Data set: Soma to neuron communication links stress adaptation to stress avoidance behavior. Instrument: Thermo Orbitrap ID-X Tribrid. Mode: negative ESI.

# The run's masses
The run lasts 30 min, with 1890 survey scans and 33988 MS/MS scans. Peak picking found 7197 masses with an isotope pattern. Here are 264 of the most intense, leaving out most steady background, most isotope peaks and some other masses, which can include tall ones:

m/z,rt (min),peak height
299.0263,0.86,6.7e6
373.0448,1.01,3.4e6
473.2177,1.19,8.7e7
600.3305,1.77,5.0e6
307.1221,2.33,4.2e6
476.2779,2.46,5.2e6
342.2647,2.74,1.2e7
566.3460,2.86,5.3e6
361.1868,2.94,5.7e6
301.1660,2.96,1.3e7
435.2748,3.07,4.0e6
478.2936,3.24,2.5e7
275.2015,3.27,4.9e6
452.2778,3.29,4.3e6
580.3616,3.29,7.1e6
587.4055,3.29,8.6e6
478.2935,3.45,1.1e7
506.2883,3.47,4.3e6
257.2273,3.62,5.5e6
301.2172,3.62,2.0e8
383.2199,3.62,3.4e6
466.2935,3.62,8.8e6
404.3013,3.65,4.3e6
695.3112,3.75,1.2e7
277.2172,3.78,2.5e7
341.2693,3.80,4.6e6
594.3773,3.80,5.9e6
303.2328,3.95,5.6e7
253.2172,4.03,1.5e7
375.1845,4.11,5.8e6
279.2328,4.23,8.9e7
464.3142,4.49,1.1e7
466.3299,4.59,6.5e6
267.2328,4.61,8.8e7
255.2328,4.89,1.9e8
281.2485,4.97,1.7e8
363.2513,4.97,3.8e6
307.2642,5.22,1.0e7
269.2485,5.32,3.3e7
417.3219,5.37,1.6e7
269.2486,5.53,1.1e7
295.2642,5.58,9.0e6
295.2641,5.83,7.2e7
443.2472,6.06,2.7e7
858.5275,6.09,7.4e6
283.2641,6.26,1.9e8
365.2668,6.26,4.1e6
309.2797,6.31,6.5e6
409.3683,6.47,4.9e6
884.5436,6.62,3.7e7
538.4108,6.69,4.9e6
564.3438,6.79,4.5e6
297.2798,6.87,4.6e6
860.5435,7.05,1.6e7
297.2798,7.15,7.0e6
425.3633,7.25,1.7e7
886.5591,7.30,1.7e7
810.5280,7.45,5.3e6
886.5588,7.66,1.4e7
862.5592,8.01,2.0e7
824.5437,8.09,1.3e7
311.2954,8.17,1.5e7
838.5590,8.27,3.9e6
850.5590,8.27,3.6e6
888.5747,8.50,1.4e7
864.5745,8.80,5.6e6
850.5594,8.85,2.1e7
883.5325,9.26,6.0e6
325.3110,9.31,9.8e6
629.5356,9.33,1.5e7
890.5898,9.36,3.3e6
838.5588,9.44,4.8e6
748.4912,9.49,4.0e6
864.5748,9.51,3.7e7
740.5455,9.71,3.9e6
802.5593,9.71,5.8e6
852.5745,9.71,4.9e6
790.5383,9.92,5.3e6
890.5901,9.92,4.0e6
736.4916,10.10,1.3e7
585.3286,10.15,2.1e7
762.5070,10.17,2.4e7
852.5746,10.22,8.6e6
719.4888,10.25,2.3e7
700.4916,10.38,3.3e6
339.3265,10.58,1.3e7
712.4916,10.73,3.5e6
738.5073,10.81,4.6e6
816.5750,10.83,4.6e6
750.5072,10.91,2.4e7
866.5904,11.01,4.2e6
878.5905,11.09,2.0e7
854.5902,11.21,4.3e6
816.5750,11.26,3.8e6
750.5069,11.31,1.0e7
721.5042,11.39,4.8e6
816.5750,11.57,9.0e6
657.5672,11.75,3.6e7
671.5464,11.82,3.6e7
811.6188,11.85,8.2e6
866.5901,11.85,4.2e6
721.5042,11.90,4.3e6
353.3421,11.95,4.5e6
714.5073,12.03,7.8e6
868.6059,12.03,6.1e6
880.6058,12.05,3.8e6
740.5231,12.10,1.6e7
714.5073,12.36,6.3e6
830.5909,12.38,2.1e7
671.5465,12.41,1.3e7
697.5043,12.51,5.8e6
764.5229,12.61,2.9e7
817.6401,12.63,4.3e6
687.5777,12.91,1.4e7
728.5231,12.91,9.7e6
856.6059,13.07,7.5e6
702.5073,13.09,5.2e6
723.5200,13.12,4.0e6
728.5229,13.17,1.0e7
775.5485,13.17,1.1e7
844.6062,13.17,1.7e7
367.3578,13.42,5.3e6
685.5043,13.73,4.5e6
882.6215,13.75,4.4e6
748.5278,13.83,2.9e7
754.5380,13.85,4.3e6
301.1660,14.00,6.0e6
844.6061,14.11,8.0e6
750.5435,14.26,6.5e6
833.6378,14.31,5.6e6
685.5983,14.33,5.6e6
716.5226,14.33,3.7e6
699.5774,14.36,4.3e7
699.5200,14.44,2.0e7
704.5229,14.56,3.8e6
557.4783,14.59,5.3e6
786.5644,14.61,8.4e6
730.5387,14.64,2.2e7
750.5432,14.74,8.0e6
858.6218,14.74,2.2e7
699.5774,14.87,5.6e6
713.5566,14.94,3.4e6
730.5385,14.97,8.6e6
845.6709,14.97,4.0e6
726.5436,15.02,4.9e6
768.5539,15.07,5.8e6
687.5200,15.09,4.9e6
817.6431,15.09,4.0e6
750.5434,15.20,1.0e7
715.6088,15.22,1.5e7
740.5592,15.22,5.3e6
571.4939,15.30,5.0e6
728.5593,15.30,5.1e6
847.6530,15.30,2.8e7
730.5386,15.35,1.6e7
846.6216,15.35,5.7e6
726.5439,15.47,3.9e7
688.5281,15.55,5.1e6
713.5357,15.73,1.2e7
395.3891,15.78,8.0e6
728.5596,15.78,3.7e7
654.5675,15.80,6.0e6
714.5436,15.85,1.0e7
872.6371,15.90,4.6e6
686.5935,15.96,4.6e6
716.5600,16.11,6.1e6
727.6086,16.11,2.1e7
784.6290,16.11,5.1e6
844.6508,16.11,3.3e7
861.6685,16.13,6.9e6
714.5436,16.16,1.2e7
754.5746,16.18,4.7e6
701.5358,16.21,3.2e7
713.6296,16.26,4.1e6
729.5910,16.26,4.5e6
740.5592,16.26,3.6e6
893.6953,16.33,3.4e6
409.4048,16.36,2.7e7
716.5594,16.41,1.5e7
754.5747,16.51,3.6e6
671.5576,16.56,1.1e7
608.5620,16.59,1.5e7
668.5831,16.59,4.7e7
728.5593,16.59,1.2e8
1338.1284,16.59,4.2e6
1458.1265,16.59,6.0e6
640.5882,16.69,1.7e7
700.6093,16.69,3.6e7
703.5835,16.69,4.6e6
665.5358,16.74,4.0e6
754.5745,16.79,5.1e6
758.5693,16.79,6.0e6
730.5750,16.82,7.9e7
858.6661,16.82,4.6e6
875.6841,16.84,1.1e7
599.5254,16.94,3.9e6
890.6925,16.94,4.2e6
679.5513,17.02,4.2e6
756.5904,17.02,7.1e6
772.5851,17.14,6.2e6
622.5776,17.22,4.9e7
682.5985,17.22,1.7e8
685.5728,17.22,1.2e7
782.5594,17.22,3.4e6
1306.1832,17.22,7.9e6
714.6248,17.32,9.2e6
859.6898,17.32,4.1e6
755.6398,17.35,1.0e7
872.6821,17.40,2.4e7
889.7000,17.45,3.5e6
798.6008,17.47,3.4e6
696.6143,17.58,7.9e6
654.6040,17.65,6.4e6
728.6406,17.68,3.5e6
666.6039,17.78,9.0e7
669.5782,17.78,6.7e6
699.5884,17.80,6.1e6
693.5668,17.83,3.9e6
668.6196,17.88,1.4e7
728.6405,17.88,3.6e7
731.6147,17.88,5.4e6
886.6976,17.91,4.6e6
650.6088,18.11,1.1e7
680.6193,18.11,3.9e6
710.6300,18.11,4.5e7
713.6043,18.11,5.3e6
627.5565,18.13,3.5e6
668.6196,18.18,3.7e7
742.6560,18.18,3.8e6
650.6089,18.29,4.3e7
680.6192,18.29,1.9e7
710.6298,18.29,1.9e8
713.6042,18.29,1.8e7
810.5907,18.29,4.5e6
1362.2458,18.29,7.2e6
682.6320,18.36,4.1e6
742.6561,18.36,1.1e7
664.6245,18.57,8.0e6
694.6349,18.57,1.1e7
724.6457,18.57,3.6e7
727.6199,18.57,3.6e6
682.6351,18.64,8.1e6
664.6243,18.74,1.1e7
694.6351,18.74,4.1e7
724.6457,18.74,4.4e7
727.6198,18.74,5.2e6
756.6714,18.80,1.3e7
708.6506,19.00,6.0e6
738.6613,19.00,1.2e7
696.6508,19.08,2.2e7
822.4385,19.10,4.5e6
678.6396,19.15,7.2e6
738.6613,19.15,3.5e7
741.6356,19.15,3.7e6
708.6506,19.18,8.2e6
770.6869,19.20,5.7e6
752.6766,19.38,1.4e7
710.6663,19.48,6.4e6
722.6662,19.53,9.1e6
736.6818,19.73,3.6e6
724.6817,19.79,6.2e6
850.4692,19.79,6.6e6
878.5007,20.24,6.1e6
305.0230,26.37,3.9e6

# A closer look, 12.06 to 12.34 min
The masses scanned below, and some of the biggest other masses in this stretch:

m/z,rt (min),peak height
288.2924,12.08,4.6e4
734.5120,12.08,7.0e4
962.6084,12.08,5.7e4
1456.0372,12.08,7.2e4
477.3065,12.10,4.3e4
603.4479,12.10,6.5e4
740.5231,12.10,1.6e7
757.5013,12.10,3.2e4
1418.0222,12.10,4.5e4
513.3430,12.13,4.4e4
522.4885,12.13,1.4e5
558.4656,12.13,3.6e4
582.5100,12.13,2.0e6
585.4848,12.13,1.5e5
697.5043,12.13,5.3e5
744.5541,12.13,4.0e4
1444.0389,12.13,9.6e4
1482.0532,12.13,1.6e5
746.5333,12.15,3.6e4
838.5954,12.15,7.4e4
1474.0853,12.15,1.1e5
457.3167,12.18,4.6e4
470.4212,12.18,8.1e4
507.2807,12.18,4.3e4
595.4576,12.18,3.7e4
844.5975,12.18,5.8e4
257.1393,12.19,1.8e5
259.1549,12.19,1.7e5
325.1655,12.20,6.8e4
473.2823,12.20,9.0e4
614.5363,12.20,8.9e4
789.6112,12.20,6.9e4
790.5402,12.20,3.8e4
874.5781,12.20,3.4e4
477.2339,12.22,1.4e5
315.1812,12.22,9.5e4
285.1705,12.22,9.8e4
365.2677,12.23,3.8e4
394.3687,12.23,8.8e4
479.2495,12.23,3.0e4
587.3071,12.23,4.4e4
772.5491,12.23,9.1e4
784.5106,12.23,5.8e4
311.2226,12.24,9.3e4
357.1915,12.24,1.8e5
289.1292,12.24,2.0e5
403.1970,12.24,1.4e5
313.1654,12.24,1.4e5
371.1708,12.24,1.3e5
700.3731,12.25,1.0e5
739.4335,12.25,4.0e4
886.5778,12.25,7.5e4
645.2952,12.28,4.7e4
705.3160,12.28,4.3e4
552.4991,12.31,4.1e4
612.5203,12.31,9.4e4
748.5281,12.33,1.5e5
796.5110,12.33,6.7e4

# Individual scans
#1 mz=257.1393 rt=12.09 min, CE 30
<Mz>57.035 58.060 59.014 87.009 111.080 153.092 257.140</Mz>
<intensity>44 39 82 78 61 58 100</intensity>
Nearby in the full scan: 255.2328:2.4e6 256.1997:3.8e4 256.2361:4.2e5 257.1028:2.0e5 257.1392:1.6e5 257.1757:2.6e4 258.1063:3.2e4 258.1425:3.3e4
The ion is C13H21O5-.
Assigned peaks:
- 57.035 C3H5O-
- 59.014 C2H3O2-
- 87.009 C3H3O3-
- 153.092 C9H13O2-
- 257.140 C13H21O5- (precursor)

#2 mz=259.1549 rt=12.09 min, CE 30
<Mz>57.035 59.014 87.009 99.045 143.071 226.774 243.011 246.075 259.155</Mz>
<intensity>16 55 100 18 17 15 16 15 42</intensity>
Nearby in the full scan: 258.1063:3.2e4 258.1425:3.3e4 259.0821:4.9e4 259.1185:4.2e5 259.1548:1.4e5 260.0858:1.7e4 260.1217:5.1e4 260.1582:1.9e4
The ion is C13H23O5-.
Assigned peaks:
- 57.035 C3H5O-
- 59.014 C2H3O2-
- 87.009 C3H3O3-
- 99.045 C5H7O2-
- 143.071 C7H11O3-
- 259.155 C13H23O5- (precursor)

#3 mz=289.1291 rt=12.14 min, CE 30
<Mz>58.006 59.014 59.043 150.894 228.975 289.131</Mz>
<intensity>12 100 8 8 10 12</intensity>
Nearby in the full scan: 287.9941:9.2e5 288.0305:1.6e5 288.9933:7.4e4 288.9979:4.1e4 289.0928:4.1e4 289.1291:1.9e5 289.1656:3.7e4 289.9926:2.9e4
The ion is C13H21O7-. This scan alone may not settle the call. The spectrum may be mixed.
Assigned peaks:
- 59.014 C2H3O2-
- 289.131 C13H21O7- (precursor)

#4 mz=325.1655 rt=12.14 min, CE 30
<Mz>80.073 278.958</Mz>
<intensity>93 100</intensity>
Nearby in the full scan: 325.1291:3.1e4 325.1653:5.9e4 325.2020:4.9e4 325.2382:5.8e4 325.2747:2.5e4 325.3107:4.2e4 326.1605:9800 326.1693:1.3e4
Ion formula probably C17H25O6-. Another ion of the same compound would help confirm this. The spectrum may be mixed.

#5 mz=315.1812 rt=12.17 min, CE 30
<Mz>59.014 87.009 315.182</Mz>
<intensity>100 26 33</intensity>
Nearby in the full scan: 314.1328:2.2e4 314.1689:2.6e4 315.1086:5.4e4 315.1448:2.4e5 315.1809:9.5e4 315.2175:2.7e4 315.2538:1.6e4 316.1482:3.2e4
The ion is C16H27O6-.
Assigned peaks:
- 59.014 C2H3O2-
- 87.009 C3H3O3-
- 315.182 C16H27O6- (precursor)

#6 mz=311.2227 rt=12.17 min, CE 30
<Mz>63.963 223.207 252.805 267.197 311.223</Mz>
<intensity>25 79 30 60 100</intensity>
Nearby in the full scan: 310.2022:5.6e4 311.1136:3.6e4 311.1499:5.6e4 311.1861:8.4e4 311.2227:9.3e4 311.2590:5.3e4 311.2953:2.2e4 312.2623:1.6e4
Ion formula probably C18H31O4-. The spectrum may be mixed.
Assigned peaks:
- 223.207 C15H27O-
- 267.197 C16H27O3-
- 311.223 C18H31O4- (precursor)

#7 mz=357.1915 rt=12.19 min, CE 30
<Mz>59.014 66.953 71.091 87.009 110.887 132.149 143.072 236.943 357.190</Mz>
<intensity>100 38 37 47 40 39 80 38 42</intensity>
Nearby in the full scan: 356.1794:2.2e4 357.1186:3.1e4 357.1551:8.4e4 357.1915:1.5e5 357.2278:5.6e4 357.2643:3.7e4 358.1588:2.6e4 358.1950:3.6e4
Ion formula probably C18H29O7-. The spectrum may be mixed.
Assigned peaks:
- 59.014 C2H3O2-
- 87.009 C3H3O3-
- 143.072 C7H11O3-
- 357.190 C18H29O7- (precursor)

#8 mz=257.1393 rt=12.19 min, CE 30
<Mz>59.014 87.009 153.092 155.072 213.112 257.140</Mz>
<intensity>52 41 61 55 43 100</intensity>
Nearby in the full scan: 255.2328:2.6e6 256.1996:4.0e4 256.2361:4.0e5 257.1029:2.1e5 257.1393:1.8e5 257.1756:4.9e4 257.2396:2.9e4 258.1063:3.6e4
The ion is C13H21O5-.
Assigned peaks:
- 59.014 C2H3O2-
- 87.009 C3H3O3-
- 153.092 C9H13O2-
- 155.072 C8H11O3-
- 213.112 C11H17O4-
- 257.140 C13H21O5- (precursor)

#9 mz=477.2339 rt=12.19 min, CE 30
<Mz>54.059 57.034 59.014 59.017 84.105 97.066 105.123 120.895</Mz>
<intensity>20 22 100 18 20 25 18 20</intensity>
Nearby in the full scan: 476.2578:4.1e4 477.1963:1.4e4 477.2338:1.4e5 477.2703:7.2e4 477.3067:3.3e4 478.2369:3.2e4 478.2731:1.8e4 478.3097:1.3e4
The ion is C22H37O11-. This scan alone may not settle the call. The spectrum may be mixed.
Assigned peaks:
- 57.034 C3H5O-
- 59.014 C2H3O2-
- 97.066 C6H9O-

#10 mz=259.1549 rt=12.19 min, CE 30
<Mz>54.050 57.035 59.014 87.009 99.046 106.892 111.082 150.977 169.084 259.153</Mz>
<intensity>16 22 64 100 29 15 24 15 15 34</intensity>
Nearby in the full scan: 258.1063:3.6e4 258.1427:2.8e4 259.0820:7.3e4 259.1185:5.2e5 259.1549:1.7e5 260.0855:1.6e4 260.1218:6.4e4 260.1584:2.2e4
The ion is C13H23O5-.
Assigned peaks:
- 57.035 C3H5O-
- 59.014 C2H3O2-
- 87.009 C3H3O3-
- 99.046 C5H7O2-
- 111.082 C7H11O-
- 259.153 C13H23O5- (precursor)

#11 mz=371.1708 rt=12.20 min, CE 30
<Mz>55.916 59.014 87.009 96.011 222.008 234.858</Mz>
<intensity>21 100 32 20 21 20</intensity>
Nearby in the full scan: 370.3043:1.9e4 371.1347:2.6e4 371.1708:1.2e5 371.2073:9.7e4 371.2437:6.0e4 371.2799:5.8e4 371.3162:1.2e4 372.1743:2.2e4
Ion formula probably C18H27O8-. The spectrum may be mixed.
Assigned peaks:
- 59.014 C2H3O2-
- 87.009 C3H3O3-

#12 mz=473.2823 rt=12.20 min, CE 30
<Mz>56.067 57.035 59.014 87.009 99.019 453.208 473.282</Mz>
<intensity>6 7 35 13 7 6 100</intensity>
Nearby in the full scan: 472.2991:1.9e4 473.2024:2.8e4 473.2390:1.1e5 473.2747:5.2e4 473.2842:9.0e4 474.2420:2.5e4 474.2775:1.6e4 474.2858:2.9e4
No annotation. The spectrum may be mixed.

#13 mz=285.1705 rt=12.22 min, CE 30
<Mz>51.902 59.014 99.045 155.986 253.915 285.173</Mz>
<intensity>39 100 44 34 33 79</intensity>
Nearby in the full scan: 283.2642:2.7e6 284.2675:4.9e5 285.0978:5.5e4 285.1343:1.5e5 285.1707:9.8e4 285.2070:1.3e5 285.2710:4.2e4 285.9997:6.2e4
The ion is C15H25O5-.
Assigned peaks:
- 59.014 C2H3O2-
- 99.045 C5H7O2-
- 285.173 C15H25O5- (precursor)

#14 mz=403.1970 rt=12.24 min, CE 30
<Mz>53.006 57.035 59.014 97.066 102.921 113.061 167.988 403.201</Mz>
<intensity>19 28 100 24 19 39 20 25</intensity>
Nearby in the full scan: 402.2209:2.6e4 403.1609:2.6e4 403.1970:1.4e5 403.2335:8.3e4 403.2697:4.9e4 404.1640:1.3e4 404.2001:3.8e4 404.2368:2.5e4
The ion is C19H31O9-.
Assigned peaks:
- 57.035 C3H5O-
- 59.014 C2H3O2-
- 97.066 C6H9O-
- 113.061 C6H9O2-
- 403.201 C19H31O9- (precursor)

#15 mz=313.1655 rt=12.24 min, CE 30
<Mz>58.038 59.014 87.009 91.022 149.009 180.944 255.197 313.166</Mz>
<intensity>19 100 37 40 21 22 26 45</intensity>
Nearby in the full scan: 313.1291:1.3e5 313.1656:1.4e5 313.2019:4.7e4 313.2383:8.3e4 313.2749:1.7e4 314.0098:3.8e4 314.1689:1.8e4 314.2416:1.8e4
Ion formula probably C16H25O6-. This scan alone may not settle the call. The spectrum may be mixed.
Assigned peaks:
- 59.014 C2H3O2-
- 87.009 C3H3O3-
- 149.009 C4H5O6-
- 313.166 C16H25O6- (precursor)

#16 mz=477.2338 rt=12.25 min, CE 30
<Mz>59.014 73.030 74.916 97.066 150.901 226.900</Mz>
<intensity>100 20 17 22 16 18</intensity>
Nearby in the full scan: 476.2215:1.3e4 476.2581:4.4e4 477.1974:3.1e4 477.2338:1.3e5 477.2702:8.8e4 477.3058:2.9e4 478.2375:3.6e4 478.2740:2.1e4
The ion is C22H37O11-.
Assigned peaks:
- 59.014 C2H3O2-
- 73.030 C3H5O2-
- 97.066 C6H9O-

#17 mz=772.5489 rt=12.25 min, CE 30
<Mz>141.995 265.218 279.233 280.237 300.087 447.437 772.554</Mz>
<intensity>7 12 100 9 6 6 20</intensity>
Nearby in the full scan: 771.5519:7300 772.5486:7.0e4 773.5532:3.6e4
Ion formula probably C42H79NO9P-.
Assigned peaks:
- 265.218 C17H29O2-
- 279.233 C18H31O2-
- 300.087 C16H14NO5-
- 772.554 C42H79NO9P- (precursor)

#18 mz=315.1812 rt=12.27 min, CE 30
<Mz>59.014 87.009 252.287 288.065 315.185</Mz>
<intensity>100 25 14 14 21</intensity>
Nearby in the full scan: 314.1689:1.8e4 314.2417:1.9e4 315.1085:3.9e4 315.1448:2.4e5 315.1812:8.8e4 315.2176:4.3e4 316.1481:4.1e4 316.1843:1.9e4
The ion is C16H27O6-.
Assigned peaks:
- 59.014 C2H3O2-
- 87.009 C3H3O3-
- 315.185 C16H27O6- (precursor)

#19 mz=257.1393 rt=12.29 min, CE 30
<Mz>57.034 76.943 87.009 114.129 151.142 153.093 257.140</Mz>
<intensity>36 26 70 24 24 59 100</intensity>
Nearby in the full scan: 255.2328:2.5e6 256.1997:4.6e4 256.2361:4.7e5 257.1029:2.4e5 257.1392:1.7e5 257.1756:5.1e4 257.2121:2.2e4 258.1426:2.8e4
The ion is C13H21O5-.
Assigned peaks:
- 57.034 C3H5O-
- 87.009 C3H3O3-
- 153.093 C9H13O2-
- 257.140 C13H21O5- (precursor)

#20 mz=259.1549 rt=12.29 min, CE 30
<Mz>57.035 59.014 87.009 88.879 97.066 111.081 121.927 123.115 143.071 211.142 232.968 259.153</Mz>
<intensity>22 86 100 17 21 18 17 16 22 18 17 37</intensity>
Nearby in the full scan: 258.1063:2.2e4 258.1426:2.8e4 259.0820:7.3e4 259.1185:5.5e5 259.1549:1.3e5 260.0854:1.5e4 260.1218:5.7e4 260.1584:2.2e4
The ion is C13H23O5-.
Assigned peaks:
- 57.035 C3H5O-
- 59.014 C2H3O2-
- 87.009 C3H3O3-
- 97.066 C6H9O-
- 111.081 C7H11O-
- 143.071 C7H11O3-
- 259.153 C13H23O5- (precursor)

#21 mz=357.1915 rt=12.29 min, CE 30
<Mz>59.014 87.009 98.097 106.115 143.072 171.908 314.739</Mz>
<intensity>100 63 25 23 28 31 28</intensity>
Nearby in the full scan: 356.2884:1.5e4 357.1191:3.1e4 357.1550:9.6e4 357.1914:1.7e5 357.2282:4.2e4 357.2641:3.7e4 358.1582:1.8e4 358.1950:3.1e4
The ion is C18H29O7-.
Assigned peaks:
- 59.014 C2H3O2-
- 87.009 C3H3O3-
- 143.072 C7H11O3-

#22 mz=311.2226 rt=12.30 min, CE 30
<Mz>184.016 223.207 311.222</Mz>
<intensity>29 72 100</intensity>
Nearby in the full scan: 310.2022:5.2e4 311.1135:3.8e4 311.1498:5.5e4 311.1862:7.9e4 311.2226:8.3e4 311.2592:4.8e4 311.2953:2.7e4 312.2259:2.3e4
The ion is C18H31O4-. This scan alone may not settle the call. The spectrum may be mixed.
Assigned peaks:
- 223.207 C15H27O-
- 311.222 C18H31O4- (precursor)

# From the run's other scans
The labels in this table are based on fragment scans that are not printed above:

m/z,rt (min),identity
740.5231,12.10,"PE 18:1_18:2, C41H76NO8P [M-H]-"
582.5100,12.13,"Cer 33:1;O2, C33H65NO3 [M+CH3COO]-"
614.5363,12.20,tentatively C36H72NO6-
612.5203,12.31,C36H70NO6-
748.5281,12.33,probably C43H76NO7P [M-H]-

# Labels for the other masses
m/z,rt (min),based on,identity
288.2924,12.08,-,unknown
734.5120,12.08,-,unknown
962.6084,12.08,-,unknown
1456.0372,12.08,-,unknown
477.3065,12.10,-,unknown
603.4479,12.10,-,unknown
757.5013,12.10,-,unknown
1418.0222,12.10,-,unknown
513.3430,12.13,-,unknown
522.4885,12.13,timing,probably [M-H]- of the molecule that gives 582.5100 (Cer 33:1;O2)
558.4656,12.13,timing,probably [M+Cl]- of the molecule that gives 582.5100 (Cer 33:1;O2)
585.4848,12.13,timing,probably [M+NO3]- of the molecule that gives 582.5100 (Cer 33:1;O2)
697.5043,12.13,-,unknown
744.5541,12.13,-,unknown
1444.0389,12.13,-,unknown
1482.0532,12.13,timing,probably [2M-H]- of the molecule that gives 740.5231 (PE 18:1_18:2)
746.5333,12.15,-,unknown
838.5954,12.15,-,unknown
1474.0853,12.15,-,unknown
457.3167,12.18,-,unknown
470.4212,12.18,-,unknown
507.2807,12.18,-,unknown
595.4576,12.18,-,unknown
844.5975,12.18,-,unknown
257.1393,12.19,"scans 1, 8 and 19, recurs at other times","C13H21O5- (perhaps background, or a peak's tail)"
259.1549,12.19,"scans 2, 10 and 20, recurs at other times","C13H23O5- (perhaps background, or a peak's tail)"
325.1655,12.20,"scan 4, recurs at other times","tentatively C17H25O6- (the spectrum may be mixed) (perhaps background, or a peak's tail)"
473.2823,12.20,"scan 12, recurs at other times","unknown (perhaps background, or a peak's tail)"
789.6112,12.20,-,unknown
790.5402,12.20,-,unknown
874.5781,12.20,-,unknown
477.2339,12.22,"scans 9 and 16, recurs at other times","probably C22H37O11- (the spectrum may be mixed) (perhaps background, or a peak's tail)"
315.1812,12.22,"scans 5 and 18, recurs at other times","C16H27O6- (perhaps background, or a peak's tail)"
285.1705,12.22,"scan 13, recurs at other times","C15H25O5- (perhaps background, or a peak's tail)"
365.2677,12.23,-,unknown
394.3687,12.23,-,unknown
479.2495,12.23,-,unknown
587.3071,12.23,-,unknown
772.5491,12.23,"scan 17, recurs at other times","tentatively C42H79NO9P- (perhaps background, or a peak's tail)"
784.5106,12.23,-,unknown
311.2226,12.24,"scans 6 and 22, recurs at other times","tentatively C18H31O4- (the spectrum may be mixed) (perhaps background, or a peak's tail)"
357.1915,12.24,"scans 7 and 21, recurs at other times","tentatively C18H29O7- (the spectrum may be mixed) (perhaps background, or a peak's tail)"
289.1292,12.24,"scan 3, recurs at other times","probably C13H21O7- (the spectrum may be mixed) (perhaps background, or a peak's tail)"
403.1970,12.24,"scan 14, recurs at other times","C19H31O9- (perhaps background, or a peak's tail)"
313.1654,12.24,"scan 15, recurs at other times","tentatively C16H25O6- (the spectrum may be mixed) (perhaps background, or a peak's tail)"
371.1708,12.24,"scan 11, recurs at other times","tentatively C18H27O8- (the spectrum may be mixed) (perhaps background, or a peak's tail)"
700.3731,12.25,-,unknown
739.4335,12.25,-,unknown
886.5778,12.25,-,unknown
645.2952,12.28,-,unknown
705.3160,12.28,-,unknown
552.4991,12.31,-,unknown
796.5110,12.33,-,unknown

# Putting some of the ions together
- At 12.10 min, 2 masses probably come from one molecule, PE 18:1_18:2 (C41H76NO8P): 740.5231 [M-H]- and 1482.0532 [2M-H]-.
- At 12.13 min, 4 masses probably come from one molecule, Cer 33:1;O2 (C33H65NO3): 582.5100 [M+CH3COO]-, 522.4885 [M-H]-, 558.4656 [M+Cl]- and 585.4848 [M+NO3]-.